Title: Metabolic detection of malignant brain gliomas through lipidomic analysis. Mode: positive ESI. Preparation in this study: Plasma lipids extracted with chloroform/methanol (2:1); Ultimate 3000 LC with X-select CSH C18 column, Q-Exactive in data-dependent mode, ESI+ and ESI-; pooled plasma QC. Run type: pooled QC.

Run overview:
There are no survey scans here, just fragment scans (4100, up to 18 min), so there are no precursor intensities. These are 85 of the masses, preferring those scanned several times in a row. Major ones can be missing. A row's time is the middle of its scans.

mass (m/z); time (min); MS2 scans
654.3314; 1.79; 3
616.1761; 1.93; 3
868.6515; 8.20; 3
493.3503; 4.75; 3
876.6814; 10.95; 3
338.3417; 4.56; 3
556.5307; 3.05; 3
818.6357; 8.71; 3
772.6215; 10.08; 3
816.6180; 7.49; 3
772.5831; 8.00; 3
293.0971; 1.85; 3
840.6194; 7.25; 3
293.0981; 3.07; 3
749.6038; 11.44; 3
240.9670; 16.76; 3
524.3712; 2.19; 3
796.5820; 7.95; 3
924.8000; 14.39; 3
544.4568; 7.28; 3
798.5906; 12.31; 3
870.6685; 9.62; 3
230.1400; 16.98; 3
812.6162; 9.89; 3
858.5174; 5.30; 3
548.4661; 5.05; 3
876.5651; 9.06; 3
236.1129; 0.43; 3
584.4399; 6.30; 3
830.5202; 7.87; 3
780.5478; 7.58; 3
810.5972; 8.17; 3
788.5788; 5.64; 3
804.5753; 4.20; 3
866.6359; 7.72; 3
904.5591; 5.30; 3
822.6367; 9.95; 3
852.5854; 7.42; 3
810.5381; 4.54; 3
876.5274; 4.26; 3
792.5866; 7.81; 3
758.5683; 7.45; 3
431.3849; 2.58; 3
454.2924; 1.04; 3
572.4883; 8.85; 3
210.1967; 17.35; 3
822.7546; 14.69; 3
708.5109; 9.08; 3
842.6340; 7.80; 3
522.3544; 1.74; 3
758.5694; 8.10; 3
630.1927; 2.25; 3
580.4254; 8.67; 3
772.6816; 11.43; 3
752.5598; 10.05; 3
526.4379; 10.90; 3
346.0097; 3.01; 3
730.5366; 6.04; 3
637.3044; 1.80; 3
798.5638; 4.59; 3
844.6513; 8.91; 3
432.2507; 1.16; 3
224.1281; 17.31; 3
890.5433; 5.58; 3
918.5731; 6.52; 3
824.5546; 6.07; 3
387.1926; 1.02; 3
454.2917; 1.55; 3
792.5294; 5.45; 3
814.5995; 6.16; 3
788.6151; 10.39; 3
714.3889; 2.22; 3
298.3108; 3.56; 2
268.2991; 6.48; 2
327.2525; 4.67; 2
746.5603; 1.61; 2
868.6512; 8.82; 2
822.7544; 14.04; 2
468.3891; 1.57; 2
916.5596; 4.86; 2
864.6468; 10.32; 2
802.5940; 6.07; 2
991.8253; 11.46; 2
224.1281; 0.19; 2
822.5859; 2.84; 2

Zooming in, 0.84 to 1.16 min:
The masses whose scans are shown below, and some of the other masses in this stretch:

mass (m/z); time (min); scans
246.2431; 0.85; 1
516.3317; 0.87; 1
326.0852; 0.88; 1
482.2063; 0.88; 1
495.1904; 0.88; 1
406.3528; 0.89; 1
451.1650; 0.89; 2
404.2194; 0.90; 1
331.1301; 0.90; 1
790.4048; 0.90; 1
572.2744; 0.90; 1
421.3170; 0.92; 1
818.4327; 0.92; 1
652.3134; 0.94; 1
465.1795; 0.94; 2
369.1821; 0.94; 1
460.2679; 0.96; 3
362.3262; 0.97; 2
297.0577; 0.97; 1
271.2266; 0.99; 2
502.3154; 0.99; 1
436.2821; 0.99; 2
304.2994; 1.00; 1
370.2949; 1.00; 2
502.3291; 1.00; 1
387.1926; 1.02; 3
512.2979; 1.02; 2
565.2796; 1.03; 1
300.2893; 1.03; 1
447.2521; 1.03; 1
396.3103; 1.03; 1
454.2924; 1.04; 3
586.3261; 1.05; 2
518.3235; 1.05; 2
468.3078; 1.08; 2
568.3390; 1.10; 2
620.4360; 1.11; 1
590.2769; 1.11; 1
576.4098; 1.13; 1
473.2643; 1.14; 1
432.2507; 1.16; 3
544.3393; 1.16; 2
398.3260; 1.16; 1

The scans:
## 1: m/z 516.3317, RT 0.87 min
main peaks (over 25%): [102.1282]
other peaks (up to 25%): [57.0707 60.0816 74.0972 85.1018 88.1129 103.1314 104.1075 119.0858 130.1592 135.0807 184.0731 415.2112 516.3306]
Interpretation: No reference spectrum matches. Formula candidates: C30H46NO6+ 0.59. Assuming C30H46NO6+: assigned ions: 130.1592 C8H20N+, 119.0858 C9H11+, 102.1282 C6H16N+, 85.1018 C6H13+.

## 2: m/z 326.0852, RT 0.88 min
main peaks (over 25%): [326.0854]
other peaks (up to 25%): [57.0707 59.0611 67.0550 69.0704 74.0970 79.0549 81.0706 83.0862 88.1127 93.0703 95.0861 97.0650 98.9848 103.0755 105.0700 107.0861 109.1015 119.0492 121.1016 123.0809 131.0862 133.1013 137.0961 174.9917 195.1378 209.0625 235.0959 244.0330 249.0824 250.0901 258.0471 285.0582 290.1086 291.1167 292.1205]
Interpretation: Likely Midazolam, Cc1ncc2n1-c1ccc(Cl)cc1C(c1ccccc1F)=NC2 (C18H13ClFN3, [M+H]+). Likely class: Benzodiazepines.
Annotated peaks:
  59.0611 C2H7N2+
  67.0550 C5H7+
  69.0704 C5H9+
  81.0706 C6H9+
  93.0703 C7H9+
  105.0700 C8H9+
  107.0861 C8H11+
  244.0330 C14H8ClFN+ (C4H6N2 lost)
  249.0824 C16H10FN2+ (C2H4ClN lost)
  258.0471 C15H10ClFN+ (C3H4N2 lost)
  285.0582 C16H11ClFN2+ (C2H3N lost)
  290.1086 C18H13FN3+ (HCl lost)
  291.1167 C18H14FN3+•
  326.0854 C18H14ClFN3+ precursor
Structure candidates for C18H13ClFN3 [M+H]+, most likely first:
  Midazolam, Cc1ncc2n1-c1ccc(Cl)cc1C(c1ccccc1F)=NC2: 0.88
  something else: 0.12

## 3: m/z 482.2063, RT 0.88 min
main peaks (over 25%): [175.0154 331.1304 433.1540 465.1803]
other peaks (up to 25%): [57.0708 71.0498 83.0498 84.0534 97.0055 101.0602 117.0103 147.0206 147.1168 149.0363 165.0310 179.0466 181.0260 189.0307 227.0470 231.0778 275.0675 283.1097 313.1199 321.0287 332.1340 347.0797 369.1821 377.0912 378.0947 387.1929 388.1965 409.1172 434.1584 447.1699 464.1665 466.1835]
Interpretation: Tentative composition C20H38NO8P2+.
Annotated peaks:
  57.0708 C4H9+
  71.0498 C4H7O+
  83.0498 C5H7O+
  147.0206 C5H8O3P+
  165.0310 C5H10O4P+
  175.0154 C6H8O4P+
  181.0260 C5H10O5P+
  227.0470 C10H12O4P+
  231.0778 C10H16O4P+
  313.1199 C15H22O5P+
  369.1821 C19H30O5P+
  409.1172 C16H27O8P2+ (C4H11N lost)
  433.1540 C19H31O7P2+
  465.1803 C20H35O8P2+ (NH3 lost)

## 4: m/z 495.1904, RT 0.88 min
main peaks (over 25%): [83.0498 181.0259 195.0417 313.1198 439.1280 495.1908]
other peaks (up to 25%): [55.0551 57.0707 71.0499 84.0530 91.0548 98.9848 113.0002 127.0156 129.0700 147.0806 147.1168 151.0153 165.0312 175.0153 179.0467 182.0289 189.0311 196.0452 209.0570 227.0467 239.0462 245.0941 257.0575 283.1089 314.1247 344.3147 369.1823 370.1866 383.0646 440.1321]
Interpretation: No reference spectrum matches. Formula candidates: C21H37O9P2+ 0.28. Losses from the precursor: C4H8 to 439.1280. By mass alone: 57.0707 C4H9+, 55.0551 C4H7+.

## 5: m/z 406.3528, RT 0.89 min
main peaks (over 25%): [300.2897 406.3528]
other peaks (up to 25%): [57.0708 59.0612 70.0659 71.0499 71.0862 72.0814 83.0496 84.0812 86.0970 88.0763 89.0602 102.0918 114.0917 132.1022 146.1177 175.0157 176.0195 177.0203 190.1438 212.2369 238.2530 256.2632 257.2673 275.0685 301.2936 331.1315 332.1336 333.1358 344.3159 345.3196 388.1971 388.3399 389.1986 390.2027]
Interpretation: Tentative composition C22H48NO5+.
Annotated peaks:
  57.0708 C4H9+
  70.0659 C4H8N+
  71.0862 C5H11+
  72.0814 C4H10N+
  83.0496 C5H7O+
  84.0812 C5H10N+
  86.0970 C5H12N+
  88.0763 C4H10NO+
  102.0918 C5H12NO+
  114.0917 C6H12NO+
  132.1022 C6H14NO2+
  146.1177 C7H16NO2+
  190.1438 C9H20NO3+
  212.2369 C14H30N+
  256.2632 C16H34NO+
  300.2897 C18H38NO2+
  344.3159 C20H42NO3+ (C2H6O2 lost)
  406.3528 C22H48NO5+ precursor
Structure candidates for C22H47NO5 [M+H]+, most likely first:
  CCCCCCCCCCCCN(CCOCCO)CCOCCOCCO: 0.17
  CCCCCCCCCCCCN(CCO)CCOCCOCCOCCO: 0.12
  2-amino-12,16-dimethylicosane-3,5,10,14,15-pentol, CCCCC(C)C(O)C(O)CC(C)CC(O)CCCCC(O)CC(O)C(C)N: 0.04
  2-[bis[2-(2-hexoxyethoxy)ethyl]amino]ethanol, CCCCCCOCCOCCN(CCO)CCOCCOCCCCCC: 0.04
  something else: 0.63

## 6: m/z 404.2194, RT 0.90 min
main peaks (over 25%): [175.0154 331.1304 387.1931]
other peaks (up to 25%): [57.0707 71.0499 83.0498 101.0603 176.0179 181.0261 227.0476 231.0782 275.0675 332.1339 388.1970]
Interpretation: Likely metal adduct ion.

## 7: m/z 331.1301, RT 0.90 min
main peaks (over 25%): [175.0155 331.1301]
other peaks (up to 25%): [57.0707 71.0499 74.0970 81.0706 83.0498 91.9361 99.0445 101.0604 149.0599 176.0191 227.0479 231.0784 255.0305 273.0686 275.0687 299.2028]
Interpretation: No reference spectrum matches. Formula candidates: C15H24O6P+ 0.56; C20H20NaO3+ 0.15; C14H23N2O5S+ 0.10. The first would be C15H23O6P as [M+H]+. Assuming C15H24O6P+: assigned ions: 275.0687 C11H16O6P+, 231.0784 C10H16O4P+, 175.0155 C6H8O4P+, 149.0599 C9H9O2+, 101.0604 C5H9O2+, 99.0445 C5H7O2+, 83.0498 C5H7O+, 71.0499 C4H7O+, 57.0707 C4H9+. Losses from the precursor: C4H8 to 275.0687.

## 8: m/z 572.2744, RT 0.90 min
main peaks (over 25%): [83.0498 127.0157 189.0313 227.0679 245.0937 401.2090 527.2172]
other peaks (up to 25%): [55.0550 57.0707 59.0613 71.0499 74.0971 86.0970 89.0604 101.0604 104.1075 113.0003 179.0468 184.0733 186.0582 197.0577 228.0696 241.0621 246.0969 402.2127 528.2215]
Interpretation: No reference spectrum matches. No formula scored well. Losses from the precursor: C2H7N to 527.2172. By mass alone: 104.1075 C5H14NO+.

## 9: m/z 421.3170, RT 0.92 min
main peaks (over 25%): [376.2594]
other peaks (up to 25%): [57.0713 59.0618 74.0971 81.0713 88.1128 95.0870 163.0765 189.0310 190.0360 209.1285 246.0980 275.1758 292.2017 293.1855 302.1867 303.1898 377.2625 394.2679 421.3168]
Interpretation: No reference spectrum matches. Formula candidates: C23H41N4O3+ 0.42. Losses from the precursor: C2H7N to 376.2594. By mass alone: 59.0618 C2H7N2+.

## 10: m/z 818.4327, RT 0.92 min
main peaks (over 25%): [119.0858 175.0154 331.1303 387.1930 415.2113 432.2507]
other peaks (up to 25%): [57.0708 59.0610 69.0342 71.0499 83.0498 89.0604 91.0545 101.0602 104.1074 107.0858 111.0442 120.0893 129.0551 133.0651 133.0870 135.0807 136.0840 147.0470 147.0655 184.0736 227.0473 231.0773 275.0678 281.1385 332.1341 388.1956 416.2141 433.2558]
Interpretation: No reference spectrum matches. No formula scored well. By mass alone: 119.0858 C9H11+, 107.0858 C8H11+, 104.1074 C5H14NO+.

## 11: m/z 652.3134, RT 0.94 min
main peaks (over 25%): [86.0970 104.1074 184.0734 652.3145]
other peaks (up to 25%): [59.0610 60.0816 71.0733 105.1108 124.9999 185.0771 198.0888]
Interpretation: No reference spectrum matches. No formula scored well. By mass alone: 104.1074 C5H14NO+, 86.0970 C5H12N+, 60.0816 C3H10N+. Often a marker: 104.1074 (choline); isomers are possible.

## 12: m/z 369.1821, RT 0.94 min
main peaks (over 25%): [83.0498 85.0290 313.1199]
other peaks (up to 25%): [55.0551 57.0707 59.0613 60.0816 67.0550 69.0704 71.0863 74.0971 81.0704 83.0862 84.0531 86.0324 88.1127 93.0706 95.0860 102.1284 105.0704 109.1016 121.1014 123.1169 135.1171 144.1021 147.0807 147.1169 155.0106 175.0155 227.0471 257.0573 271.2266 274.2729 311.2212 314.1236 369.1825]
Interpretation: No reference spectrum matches. Formula candidates: C21H25N2O4+ 0.11. Losses from the precursor: C4H8 to 313.1199. By mass alone: 88.1127 C5H14N+, 85.0290 C4H5O2+, 74.0971 C4H12N+, 60.0816 C3H10N+, 57.0707 C4H9+, 55.0551 C4H7+. Often a marker: 85.0290 (the acylcarnitine marker); isomers are possible.

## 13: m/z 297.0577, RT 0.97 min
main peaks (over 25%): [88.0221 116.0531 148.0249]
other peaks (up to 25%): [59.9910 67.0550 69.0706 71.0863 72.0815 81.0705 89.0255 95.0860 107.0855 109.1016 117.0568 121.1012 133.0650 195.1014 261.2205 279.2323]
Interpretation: Tentative composition C9H17N2O5S2+. A better scan would help confirm this.
Annotated peaks:
  59.9910 CH2NS+
  72.0815 C4H10N+
  88.0221 C3H6NS+
  116.0531 C5H10NS+

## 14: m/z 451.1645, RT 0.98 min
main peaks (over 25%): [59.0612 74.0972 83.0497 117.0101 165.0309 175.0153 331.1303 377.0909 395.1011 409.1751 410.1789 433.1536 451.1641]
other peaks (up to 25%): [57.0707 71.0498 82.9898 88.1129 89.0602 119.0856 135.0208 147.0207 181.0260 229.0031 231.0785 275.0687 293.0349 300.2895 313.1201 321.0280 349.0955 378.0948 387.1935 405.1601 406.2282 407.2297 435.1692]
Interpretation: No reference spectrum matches. Formula candidates: C21H28N2O7P+ 0.12. Losses from the precursor: CH2O2 to 405.1601. By mass alone: 119.0856 C9H11+, 89.0602 C4H9O2+, 88.1129 C5H14N+, 74.0972 C4H12N+, 59.0612 C2H7N2+, 57.0707 C4H9+.

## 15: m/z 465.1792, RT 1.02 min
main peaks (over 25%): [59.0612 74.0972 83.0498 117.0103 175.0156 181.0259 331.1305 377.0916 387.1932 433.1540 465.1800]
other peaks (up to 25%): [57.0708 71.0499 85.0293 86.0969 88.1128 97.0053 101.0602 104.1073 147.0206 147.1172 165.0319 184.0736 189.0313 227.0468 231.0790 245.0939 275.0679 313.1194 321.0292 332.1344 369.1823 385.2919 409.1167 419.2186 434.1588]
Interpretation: Tentative composition C20H35O8P2+. This ion alone may not settle the call.
Annotated peaks:
  57.0708 C4H9+
  71.0499 C4H7O+
  83.0498 C5H7O+
  85.0293 C4H5O2+
  97.0053 CH6O3P+
  101.0602 C5H9O2+
  147.0206 C5H8O3P+
  147.1172 C11H15+
  165.0319 C5H10O4P+
  175.0156 C6H8O4P+
  181.0259 C5H10O5P+
  189.0313 C7H10O4P+
  227.0468 C10H12O4P+
  231.0790 C10H16O4P+
  245.0939 C11H18O4P+
  313.1194 C15H22O5P+
  321.0292 C11H15O7P2+
  369.1823 C19H30O5P+ (CH5O3P lost)
  377.0916 C15H23O7P2+ (C5H12O lost)
  409.1167 C16H27O8P2+ (C4H8 lost)
  433.1540 C19H31O7P2+ (CH4O lost)
  465.1800 C20H35O8P2+ precursor

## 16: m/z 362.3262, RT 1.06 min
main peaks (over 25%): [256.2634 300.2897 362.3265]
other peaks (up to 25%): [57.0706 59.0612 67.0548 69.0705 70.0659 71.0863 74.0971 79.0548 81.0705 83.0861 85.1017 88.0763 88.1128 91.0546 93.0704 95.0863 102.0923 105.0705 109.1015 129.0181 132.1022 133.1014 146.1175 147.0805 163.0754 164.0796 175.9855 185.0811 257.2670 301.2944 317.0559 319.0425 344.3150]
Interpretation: Tentative composition C20H44NO4+.
Annotated peaks:
  57.0706 C4H9+
  67.0548 C5H7+
  69.0705 C5H9+
  70.0659 C4H8N+
  71.0863 C5H11+
  74.0971 C4H12N+
  79.0548 C6H7+
  81.0705 C6H9+
  83.0861 C6H11+
  85.1017 C6H13+
  88.0763 C4H10NO+
  88.1128 C5H14N+
  91.0546 C7H7+
  93.0704 C7H9+
  95.0863 C7H11+
  102.0923 C5H12NO+
  105.0705 C8H9+
  109.1015 C8H13+
  132.1022 C6H14NO2+
  133.1014 C10H13+
  146.1175 C7H16NO2+
  256.2634 C16H34NO+
  300.2897 C18H38NO2+ (C2H6O2 lost)
  344.3150 C20H42NO3+ (H2O lost)
  362.3265 C20H44NO4+ precursor
Structure candidates, most likely first:
  CCCCCCCCCCCCN(CCOCCO)CCOCCO as [M+H]+: 0.09
  CCCCCCCCCCCC[N+](CCO)(CCO)CCOCCO as [M]+ (in silico): 0.06
  something else: 0.85

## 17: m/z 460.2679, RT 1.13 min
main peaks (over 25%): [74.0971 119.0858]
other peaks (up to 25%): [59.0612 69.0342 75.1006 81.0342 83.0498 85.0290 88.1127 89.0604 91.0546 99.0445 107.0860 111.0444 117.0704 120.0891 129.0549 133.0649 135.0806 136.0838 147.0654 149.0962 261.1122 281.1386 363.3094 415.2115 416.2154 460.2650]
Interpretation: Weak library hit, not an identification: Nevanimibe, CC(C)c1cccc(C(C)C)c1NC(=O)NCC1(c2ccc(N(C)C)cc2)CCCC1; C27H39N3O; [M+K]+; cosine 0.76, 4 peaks. No formula scored well. Losses from the precursor: C2H7N to 415.2115. By mass alone: 119.0858 C9H11+, 107.0860 C8H11+, 74.0971 C4H12N+, 59.0612 C2H7N2+.

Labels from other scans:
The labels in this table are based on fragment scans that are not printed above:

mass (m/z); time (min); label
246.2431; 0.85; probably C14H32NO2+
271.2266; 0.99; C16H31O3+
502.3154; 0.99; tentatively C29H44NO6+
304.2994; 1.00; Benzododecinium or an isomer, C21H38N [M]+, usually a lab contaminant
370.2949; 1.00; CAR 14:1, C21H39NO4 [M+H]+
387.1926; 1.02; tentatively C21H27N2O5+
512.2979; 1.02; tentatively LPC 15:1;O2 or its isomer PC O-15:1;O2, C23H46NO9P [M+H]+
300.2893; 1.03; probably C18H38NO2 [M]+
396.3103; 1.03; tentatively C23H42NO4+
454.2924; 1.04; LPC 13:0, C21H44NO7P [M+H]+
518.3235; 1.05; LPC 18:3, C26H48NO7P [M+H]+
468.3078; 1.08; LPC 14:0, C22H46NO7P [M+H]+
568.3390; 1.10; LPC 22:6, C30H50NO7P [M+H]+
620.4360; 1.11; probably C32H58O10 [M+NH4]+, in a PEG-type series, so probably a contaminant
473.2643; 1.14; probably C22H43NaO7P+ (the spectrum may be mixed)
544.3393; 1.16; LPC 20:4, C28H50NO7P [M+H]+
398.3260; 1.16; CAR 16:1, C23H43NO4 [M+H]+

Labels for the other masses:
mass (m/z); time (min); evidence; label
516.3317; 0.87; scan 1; not assigned
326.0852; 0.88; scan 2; likely Midazolam, C18H13ClFN3 [M+H]+
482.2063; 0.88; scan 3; tentatively C20H38NO8P2+
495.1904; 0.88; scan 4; not assigned
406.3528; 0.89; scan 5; tentatively C22H48NO5+
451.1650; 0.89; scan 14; not assigned
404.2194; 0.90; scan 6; probably a metal adduct ion
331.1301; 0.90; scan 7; not assigned
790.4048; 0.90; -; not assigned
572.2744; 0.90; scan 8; not assigned
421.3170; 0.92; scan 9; not assigned
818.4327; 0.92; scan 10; not assigned
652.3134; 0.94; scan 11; not assigned
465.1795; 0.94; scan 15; tentatively C20H35O8P2+
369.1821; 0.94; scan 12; not assigned
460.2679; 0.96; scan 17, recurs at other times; not assigned (perhaps background, or a peak's tail)
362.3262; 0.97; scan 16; tentatively C20H44NO4+
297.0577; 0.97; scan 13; tentatively C9H17N2O5S2+
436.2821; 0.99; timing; probably [M+H-H2O]+ of the molecule that gives 454.2924 (LPC 13:0)
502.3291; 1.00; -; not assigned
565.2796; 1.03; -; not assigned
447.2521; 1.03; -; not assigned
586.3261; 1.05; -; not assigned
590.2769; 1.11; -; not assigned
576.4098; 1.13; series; likely a PEG-type polymer or detergent, in a series 44.026 Da apart in neutral mass
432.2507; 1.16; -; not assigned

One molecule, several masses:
- At 1.04 min, 2 masses probably come from one molecule, LPC 13:0 (C21H44NO7P): 454.2924 [M+H]+ and 436.2821 [M+H-H2O]+.